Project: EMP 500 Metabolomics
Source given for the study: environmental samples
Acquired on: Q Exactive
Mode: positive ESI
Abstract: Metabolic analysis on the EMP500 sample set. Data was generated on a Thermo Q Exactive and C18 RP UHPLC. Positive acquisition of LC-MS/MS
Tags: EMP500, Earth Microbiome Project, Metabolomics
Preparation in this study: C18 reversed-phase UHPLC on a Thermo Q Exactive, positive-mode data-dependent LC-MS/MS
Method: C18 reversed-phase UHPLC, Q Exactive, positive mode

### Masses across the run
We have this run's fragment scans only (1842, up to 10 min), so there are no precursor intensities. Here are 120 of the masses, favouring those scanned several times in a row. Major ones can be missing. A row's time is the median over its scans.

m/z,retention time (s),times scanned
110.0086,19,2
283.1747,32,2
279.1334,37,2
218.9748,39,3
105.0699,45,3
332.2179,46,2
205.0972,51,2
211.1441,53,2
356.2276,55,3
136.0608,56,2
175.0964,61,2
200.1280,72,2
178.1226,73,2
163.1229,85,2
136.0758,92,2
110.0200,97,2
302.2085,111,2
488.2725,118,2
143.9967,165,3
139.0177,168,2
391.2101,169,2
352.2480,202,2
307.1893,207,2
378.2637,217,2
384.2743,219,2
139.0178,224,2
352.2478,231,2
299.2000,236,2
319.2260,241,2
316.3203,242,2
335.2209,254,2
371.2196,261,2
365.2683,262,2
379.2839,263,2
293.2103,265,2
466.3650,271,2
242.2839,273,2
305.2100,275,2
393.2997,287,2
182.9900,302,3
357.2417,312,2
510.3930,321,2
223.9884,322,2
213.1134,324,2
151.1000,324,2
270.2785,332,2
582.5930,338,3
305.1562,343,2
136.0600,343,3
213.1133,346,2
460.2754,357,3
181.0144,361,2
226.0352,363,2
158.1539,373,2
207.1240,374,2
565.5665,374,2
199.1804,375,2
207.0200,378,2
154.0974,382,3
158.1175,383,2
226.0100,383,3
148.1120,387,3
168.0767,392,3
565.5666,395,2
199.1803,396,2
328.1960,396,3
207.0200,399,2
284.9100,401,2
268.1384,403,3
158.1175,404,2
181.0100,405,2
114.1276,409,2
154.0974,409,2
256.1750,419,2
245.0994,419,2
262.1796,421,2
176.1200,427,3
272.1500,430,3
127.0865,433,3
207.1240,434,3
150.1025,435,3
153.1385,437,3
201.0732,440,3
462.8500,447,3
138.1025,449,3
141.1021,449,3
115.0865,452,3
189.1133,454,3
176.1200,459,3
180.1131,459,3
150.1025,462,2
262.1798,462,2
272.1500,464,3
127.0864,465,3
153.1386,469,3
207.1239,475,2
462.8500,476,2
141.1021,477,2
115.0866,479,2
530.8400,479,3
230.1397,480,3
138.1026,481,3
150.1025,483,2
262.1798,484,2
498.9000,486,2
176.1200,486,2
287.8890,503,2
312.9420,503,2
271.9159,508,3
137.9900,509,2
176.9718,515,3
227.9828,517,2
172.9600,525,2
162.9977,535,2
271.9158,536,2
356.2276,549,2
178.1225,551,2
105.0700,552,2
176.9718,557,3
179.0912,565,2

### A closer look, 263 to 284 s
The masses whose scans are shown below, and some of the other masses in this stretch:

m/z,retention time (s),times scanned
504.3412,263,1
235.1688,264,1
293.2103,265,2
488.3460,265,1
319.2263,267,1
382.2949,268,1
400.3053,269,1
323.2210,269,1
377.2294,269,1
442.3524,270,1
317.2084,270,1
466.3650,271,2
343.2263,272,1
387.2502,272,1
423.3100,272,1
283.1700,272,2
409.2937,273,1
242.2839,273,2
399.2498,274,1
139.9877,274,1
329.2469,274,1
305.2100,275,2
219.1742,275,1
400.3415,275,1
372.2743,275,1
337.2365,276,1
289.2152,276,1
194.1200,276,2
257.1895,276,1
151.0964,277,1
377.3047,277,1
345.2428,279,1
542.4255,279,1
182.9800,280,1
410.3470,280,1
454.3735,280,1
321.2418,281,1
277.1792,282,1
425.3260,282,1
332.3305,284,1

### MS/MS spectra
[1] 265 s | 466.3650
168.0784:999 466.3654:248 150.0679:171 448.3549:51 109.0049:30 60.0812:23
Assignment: Best ion formula, uncertain: C24H53NO5P+. Estimated probability 0.73.
Annotated peaks:
466.3654 = C24H53NO5P+ precursor
448.3549 = C24H51NO4P+ (loss of H2O)
168.0784 = C5H15NO3P+

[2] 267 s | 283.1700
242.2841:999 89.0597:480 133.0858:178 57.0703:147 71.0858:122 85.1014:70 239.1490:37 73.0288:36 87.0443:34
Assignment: Best ion formula, uncertain: C19H23O2+. May be an in-source fragment. Much of the strong signal is not assigned to this ion.

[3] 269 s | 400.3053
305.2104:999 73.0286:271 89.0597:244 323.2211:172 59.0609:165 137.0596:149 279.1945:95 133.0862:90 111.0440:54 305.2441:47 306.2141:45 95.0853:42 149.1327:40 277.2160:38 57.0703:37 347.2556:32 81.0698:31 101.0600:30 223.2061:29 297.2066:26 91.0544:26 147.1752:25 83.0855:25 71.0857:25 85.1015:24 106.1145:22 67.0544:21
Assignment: Ion C22H42NO5+, likely [M+NH4]+ of C22H38O5; structure open. Estimated probability 0.78.
Annotated peaks:
323.2211 = C19H31O4+
305.2104 = C19H29O3+
149.1327 = C11H17+
137.0596 = C8H9O2+
111.0440 = C6H7O2+
95.0853 = C7H11+
73.0286 = C3H5O2+

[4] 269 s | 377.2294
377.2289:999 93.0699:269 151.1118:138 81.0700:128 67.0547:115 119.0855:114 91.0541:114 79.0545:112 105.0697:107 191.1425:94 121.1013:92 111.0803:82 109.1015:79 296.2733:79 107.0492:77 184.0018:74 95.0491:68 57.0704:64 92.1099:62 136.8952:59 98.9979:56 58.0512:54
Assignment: Low-mass fragments fit 121.1013 C9H13+, 119.0855 C9H11+, 109.1015 C8H13+, 105.0697 C8H9+, 93.0699 C7H9+, 91.0541 C7H7+, 81.0700 C6H9+, 79.0545 C6H7+, 67.0547 C5H7+, 57.0704 C4H9+. Possible markers: 91.0541 (benzyl or tropylium). Tentative formulas, best first: C22H33O5+, score 0.19. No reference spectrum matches.

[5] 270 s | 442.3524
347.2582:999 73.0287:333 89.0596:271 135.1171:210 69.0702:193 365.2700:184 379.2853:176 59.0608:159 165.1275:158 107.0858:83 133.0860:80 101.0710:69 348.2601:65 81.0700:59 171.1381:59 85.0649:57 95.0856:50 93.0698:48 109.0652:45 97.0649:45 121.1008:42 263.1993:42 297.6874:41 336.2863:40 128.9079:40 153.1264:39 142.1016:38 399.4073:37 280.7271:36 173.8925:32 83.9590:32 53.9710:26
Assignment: Ion C25H48NO5+, likely [M+NH4]+ of C25H44O5; structure open. Estimated probability 0.87.
Annotated peaks:
379.2853 = C23H39O4+
365.2700 = C22H37O4+
347.2582 = C22H35O3+
171.1381 = C10H19O2+
165.1275 = C11H17O+
135.1171 = C10H15+
121.1008 = C9H13+
109.0652 = C7H9O+
107.0858 = C8H11+
97.0649 = C6H9O+
95.0856 = C7H11+
93.0698 = C7H9+
85.0649 = C5H9O+
81.0700 = C6H9+
73.0287 = C3H5O2+
69.0702 = C5H9+

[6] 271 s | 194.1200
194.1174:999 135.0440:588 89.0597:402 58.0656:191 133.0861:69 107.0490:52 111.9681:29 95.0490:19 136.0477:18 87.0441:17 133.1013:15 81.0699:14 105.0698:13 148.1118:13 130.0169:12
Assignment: Ion C11H16NO2+, likely [M+H]+ of C11H15NO2; structure open. Estimated probability 0.82.
Structure candidates for C11H15NO2 [M+H]+, most likely first:
Butyl 4-aminobenzoate, CCCCOC(=O)c1ccc(N)cc1 (0.20)
pentyl pyridine-4-carboxylate, CCCCCOC(=O)c1ccncc1 (0.04)
none of these (0.76)
Annotated peaks:
194.1174 = C11H16NO2+ precursor
135.0440 = C8H7O2+ (loss of C3H9N)
107.0490 = C7H7O+ (loss of C4H9NO)
58.0656 = C3H8N+

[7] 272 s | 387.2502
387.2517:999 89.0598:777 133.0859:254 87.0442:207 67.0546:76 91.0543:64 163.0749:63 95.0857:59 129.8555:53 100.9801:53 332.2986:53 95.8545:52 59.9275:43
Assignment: Best ion formula, uncertain: C22H36NaO4+. A better scan would help confirm this. Estimated probability 0.72.
Annotated peaks:
387.2517 = C22H36NaO4+ precursor
163.0749 = C10H11O2+
95.0857 = C7H11+
91.0543 = C7H7+
87.0442 = C4H7O2+
67.0546 = C5H7+

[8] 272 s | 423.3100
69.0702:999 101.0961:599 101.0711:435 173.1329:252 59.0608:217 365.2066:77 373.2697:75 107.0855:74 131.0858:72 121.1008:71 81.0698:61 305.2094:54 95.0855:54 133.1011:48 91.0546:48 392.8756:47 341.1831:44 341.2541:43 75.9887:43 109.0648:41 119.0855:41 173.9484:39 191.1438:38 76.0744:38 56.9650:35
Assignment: Best ion formula, uncertain: C25H43O5+. Estimated probability 0.66.
Structure candidates for C25H42O5 [M+H]+, most likely first:
18-Deoxyherboxidiene, CCC(OC)C(C)C1OC1(C)CC(C)C=CC=C(C)C1OC(CC(=O)O)CCC1C (0.15)
COC1=C(OC)C(O)C(CC=C(C)CCC=C(C)CCCC(C)(C)OC)C(C)C1=O (0.07)
none of these (0.78)
Annotated peaks:
305.2094 = C19H29O3+
173.1329 = C13H17+
133.1011 = C10H13+
131.0858 = C10H11+
121.1008 = C9H13+
119.0855 = C9H11+
109.0648 = C7H9O+
107.0855 = C8H11+
101.0961 = C6H13O+
95.0855 = C7H11+
91.0546 = C7H7+
81.0698 = C6H9+
69.0702 = C5H9+

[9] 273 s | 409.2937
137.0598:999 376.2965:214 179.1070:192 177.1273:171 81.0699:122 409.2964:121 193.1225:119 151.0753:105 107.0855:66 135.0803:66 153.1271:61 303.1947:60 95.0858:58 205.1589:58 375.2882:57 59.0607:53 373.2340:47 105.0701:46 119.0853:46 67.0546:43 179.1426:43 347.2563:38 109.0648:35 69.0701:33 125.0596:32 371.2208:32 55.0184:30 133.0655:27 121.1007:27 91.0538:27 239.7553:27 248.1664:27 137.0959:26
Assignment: Ion C24H41O5+, likely [M+H]+ of C24H40O5; structure open. Estimated probability 0.76.
Annotated peaks:
409.2964 = C24H41O5+ precursor
205.1589 = C14H21O+
193.1225 = C12H17O2+
179.1426 = C12H19O+
179.1070 = C11H15O2+
177.1273 = C12H17O+
153.1271 = C10H17O+
151.0753 = C9H11O2+
137.0598 = C8H9O2+
135.0803 = C9H11O+
119.0853 = C9H11+
107.0855 = C8H11+
105.0701 = C8H9+
95.0858 = C7H11+
81.0699 = C6H9+
67.0546 = C5H7+

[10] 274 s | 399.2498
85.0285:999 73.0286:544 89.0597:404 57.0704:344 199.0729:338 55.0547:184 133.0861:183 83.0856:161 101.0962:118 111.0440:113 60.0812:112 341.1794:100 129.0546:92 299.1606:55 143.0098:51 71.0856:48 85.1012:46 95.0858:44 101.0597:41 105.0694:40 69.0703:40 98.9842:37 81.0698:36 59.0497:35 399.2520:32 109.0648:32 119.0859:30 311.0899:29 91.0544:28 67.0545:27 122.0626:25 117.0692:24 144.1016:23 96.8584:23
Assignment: Likely Tri(butoxyethyl)phosphate, CCCCOCCOP(=O)(OCCOCCCC)OCCOCCCC (C18H39O7P, [M+H]+). Estimated probability 0.82.
Structure candidates for C18H39O7P [M+H]+, most likely first:
Tri(butoxyethyl)phosphate, CCCCOCCOP(=O)(OCCOCCCC)OCCOCCCC (0.82)
none of these (0.18)
Annotated peaks:
399.2520 = C18H40O7P+ precursor
299.1606 = C12H28O6P+
199.0729 = C6H16O5P+
143.0098 = C2H8O5P+
133.0861 = C6H13O3+
129.0546 = C6H9O3+
111.0440 = C6H7O2+
101.0962 = C6H13O+
101.0597 = C5H9O2+
95.0858 = C7H11+
89.0597 = C4H9O2+
85.1012 = C6H13+
85.0285 = C4H5O2+
83.0856 = C6H11+
73.0286 = C3H5O2+
71.0856 = C5H11+
57.0704 = C4H9+
55.0547 = C4H7+

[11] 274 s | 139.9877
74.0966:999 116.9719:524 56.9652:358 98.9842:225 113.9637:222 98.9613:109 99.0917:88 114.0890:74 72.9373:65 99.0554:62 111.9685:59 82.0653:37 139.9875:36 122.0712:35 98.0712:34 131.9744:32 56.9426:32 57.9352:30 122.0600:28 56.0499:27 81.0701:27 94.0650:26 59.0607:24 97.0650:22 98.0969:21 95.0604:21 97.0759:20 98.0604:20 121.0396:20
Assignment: Reads as inorganic or metal-containing ion. Estimated probability 0.80.

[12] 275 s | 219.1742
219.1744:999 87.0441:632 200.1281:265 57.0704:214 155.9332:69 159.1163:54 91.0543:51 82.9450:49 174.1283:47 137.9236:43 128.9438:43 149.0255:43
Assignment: The ion is C15H23O+. A better scan would help confirm this.

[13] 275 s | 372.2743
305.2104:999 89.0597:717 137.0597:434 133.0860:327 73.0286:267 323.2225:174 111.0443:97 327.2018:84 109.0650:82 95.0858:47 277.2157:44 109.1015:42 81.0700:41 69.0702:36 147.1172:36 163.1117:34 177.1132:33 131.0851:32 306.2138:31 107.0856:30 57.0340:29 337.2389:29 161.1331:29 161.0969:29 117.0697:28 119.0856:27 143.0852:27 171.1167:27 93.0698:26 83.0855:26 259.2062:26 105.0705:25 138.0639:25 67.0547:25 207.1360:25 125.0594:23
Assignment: Best ion formula, uncertain: C20H38NO5+. A better scan would help confirm this. Estimated probability 0.70.
Annotated peaks:
323.2225 = C19H31O4+
305.2104 = C19H29O3+
277.2157 = C18H29O2+
137.0597 = C8H9O2+
111.0443 = C6H7O2+
109.1015 = C8H13+
109.0650 = C7H9O+
95.0858 = C7H11+
81.0700 = C6H9+
73.0286 = C3H5O2+

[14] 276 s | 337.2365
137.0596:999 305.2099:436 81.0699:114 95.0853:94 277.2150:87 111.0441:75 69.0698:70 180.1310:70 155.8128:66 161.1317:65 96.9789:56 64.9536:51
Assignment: Ion C20H33O4+, likely [M+H]+ of C20H32O4; structure open. Estimated probability 0.86.
Structure candidates for C20H32O4 [M+H]+, most likely first:
(4-hydroxy-3-methoxyphenyl)methyl dodecanoate, CCCCCCCCCCCC(=O)OCc1ccc(O)c(OC)c1 (0.09)
2-(3,4-dihydroxyphenyl)ethyl dodecanoate, CCCCCCCCCCCC(=O)OCCc1ccc(O)c(O)c1 (0.06)
none of these (0.85)
Annotated peaks:
305.2099 = C19H29O3+ (loss of CH4O)
277.2150 = C18H29O2+ (loss of C2H4O2)
161.1317 = C12H17+
137.0596 = C8H9O2+
111.0441 = C6H7O2+
95.0853 = C7H11+
81.0699 = C6H9+
69.0698 = C5H9+

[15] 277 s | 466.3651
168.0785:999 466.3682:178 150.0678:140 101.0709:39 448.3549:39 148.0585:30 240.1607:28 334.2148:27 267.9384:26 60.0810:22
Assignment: Best ion formula, uncertain: C24H53NO5P+. Estimated probability 0.73.
Annotated peaks:
466.3682 = C24H53NO5P+ precursor
168.0785 = C5H15NO3P+

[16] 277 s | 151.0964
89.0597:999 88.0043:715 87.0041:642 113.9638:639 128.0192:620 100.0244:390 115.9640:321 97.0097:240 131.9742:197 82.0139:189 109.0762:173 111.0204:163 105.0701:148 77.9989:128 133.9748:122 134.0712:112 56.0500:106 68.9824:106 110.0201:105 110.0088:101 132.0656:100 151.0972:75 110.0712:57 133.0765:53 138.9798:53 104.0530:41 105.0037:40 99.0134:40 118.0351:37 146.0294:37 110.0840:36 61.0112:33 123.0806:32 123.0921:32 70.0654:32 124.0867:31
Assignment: Likely Triethylene glycol, OCCOCCOCCO (C6H14O4, [M+H]+). Much of the strong signal is not assigned to this ion.

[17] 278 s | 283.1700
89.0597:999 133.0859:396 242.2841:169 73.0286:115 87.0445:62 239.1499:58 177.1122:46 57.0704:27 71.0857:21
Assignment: Low-mass fragments fit 89.0597 C4H9O2+, 87.0445 C4H7O2+, 73.0286 C3H5O2+. Possible markers: 89.0597 (polyethylene glycol unit). No confident formula. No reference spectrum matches.

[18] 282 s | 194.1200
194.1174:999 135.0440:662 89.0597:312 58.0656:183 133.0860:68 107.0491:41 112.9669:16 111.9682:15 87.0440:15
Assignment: Ion C11H16NO2+, likely [M+H]+ of C11H15NO2; structure open. Estimated probability 0.83.
Structure candidates for C11H15NO2 [M+H]+, most likely first:
Butyl 4-aminobenzoate, CCCCOC(=O)c1ccc(N)cc1 (0.20)
pentyl pyridine-4-carboxylate, CCCCCOC(=O)c1ccncc1 (0.04)
none of these (0.76)
Annotated peaks:
194.1174 = C11H16NO2+ precursor
135.0440 = C8H7O2+ (loss of C3H9N)
107.0491 = C7H7O+ (loss of C4H9NO)
58.0656 = C3H8N+

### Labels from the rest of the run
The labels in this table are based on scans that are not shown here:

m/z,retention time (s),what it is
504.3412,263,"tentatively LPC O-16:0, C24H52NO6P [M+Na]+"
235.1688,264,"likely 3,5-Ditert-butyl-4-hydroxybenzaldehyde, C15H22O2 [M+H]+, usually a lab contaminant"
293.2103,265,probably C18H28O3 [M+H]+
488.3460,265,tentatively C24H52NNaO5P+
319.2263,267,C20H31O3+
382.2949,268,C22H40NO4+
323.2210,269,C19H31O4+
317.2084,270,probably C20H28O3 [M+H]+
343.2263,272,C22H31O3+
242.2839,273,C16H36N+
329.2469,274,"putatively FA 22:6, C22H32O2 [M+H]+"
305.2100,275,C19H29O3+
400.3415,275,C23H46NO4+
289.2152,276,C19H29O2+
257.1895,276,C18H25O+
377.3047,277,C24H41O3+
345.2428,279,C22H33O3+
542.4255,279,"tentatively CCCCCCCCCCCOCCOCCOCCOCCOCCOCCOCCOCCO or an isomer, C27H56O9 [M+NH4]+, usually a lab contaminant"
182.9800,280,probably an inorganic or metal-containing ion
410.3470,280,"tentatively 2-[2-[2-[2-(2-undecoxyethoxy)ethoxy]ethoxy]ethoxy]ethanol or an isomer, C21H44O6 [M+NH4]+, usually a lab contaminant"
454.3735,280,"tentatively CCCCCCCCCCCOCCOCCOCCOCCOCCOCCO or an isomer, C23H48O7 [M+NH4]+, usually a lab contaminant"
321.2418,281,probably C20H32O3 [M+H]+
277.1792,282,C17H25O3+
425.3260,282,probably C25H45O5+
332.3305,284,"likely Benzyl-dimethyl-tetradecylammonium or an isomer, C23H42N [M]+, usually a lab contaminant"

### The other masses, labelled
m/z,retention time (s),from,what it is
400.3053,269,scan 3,probably C22H38O5 [M+NH4]+
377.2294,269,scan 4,not assigned
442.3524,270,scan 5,probably C25H44O5 [M+NH4]+
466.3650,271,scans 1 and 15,tentatively C24H53NO5P+
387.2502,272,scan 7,tentatively C22H36NaO4+
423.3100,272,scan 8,tentatively C25H43O5+
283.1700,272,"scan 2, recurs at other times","tentatively C19H23O2+ (the spectrum may be mixed) (perhaps background, or a peak's tail)"
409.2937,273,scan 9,probably C24H40O5 [M+H]+
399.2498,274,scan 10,"likely Tri(butoxyethyl)phosphate, C18H39O7P [M+H]+, usually a lab contaminant"
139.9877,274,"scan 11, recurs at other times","probably an inorganic or metal-containing ion (perhaps background, or a peak's tail)"
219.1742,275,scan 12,probably C15H23O+
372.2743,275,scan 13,tentatively C20H38NO5+
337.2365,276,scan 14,probably C20H32O4 [M+H]+
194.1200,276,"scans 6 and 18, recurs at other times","probably C11H15NO2 [M+H]+ (perhaps background, or a peak's tail)"
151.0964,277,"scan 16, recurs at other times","likely Triethylene glycol, C6H14O4 [M+H]+ (the spectrum may be mixed), usually a lab contaminant (perhaps background, or a peak's tail)"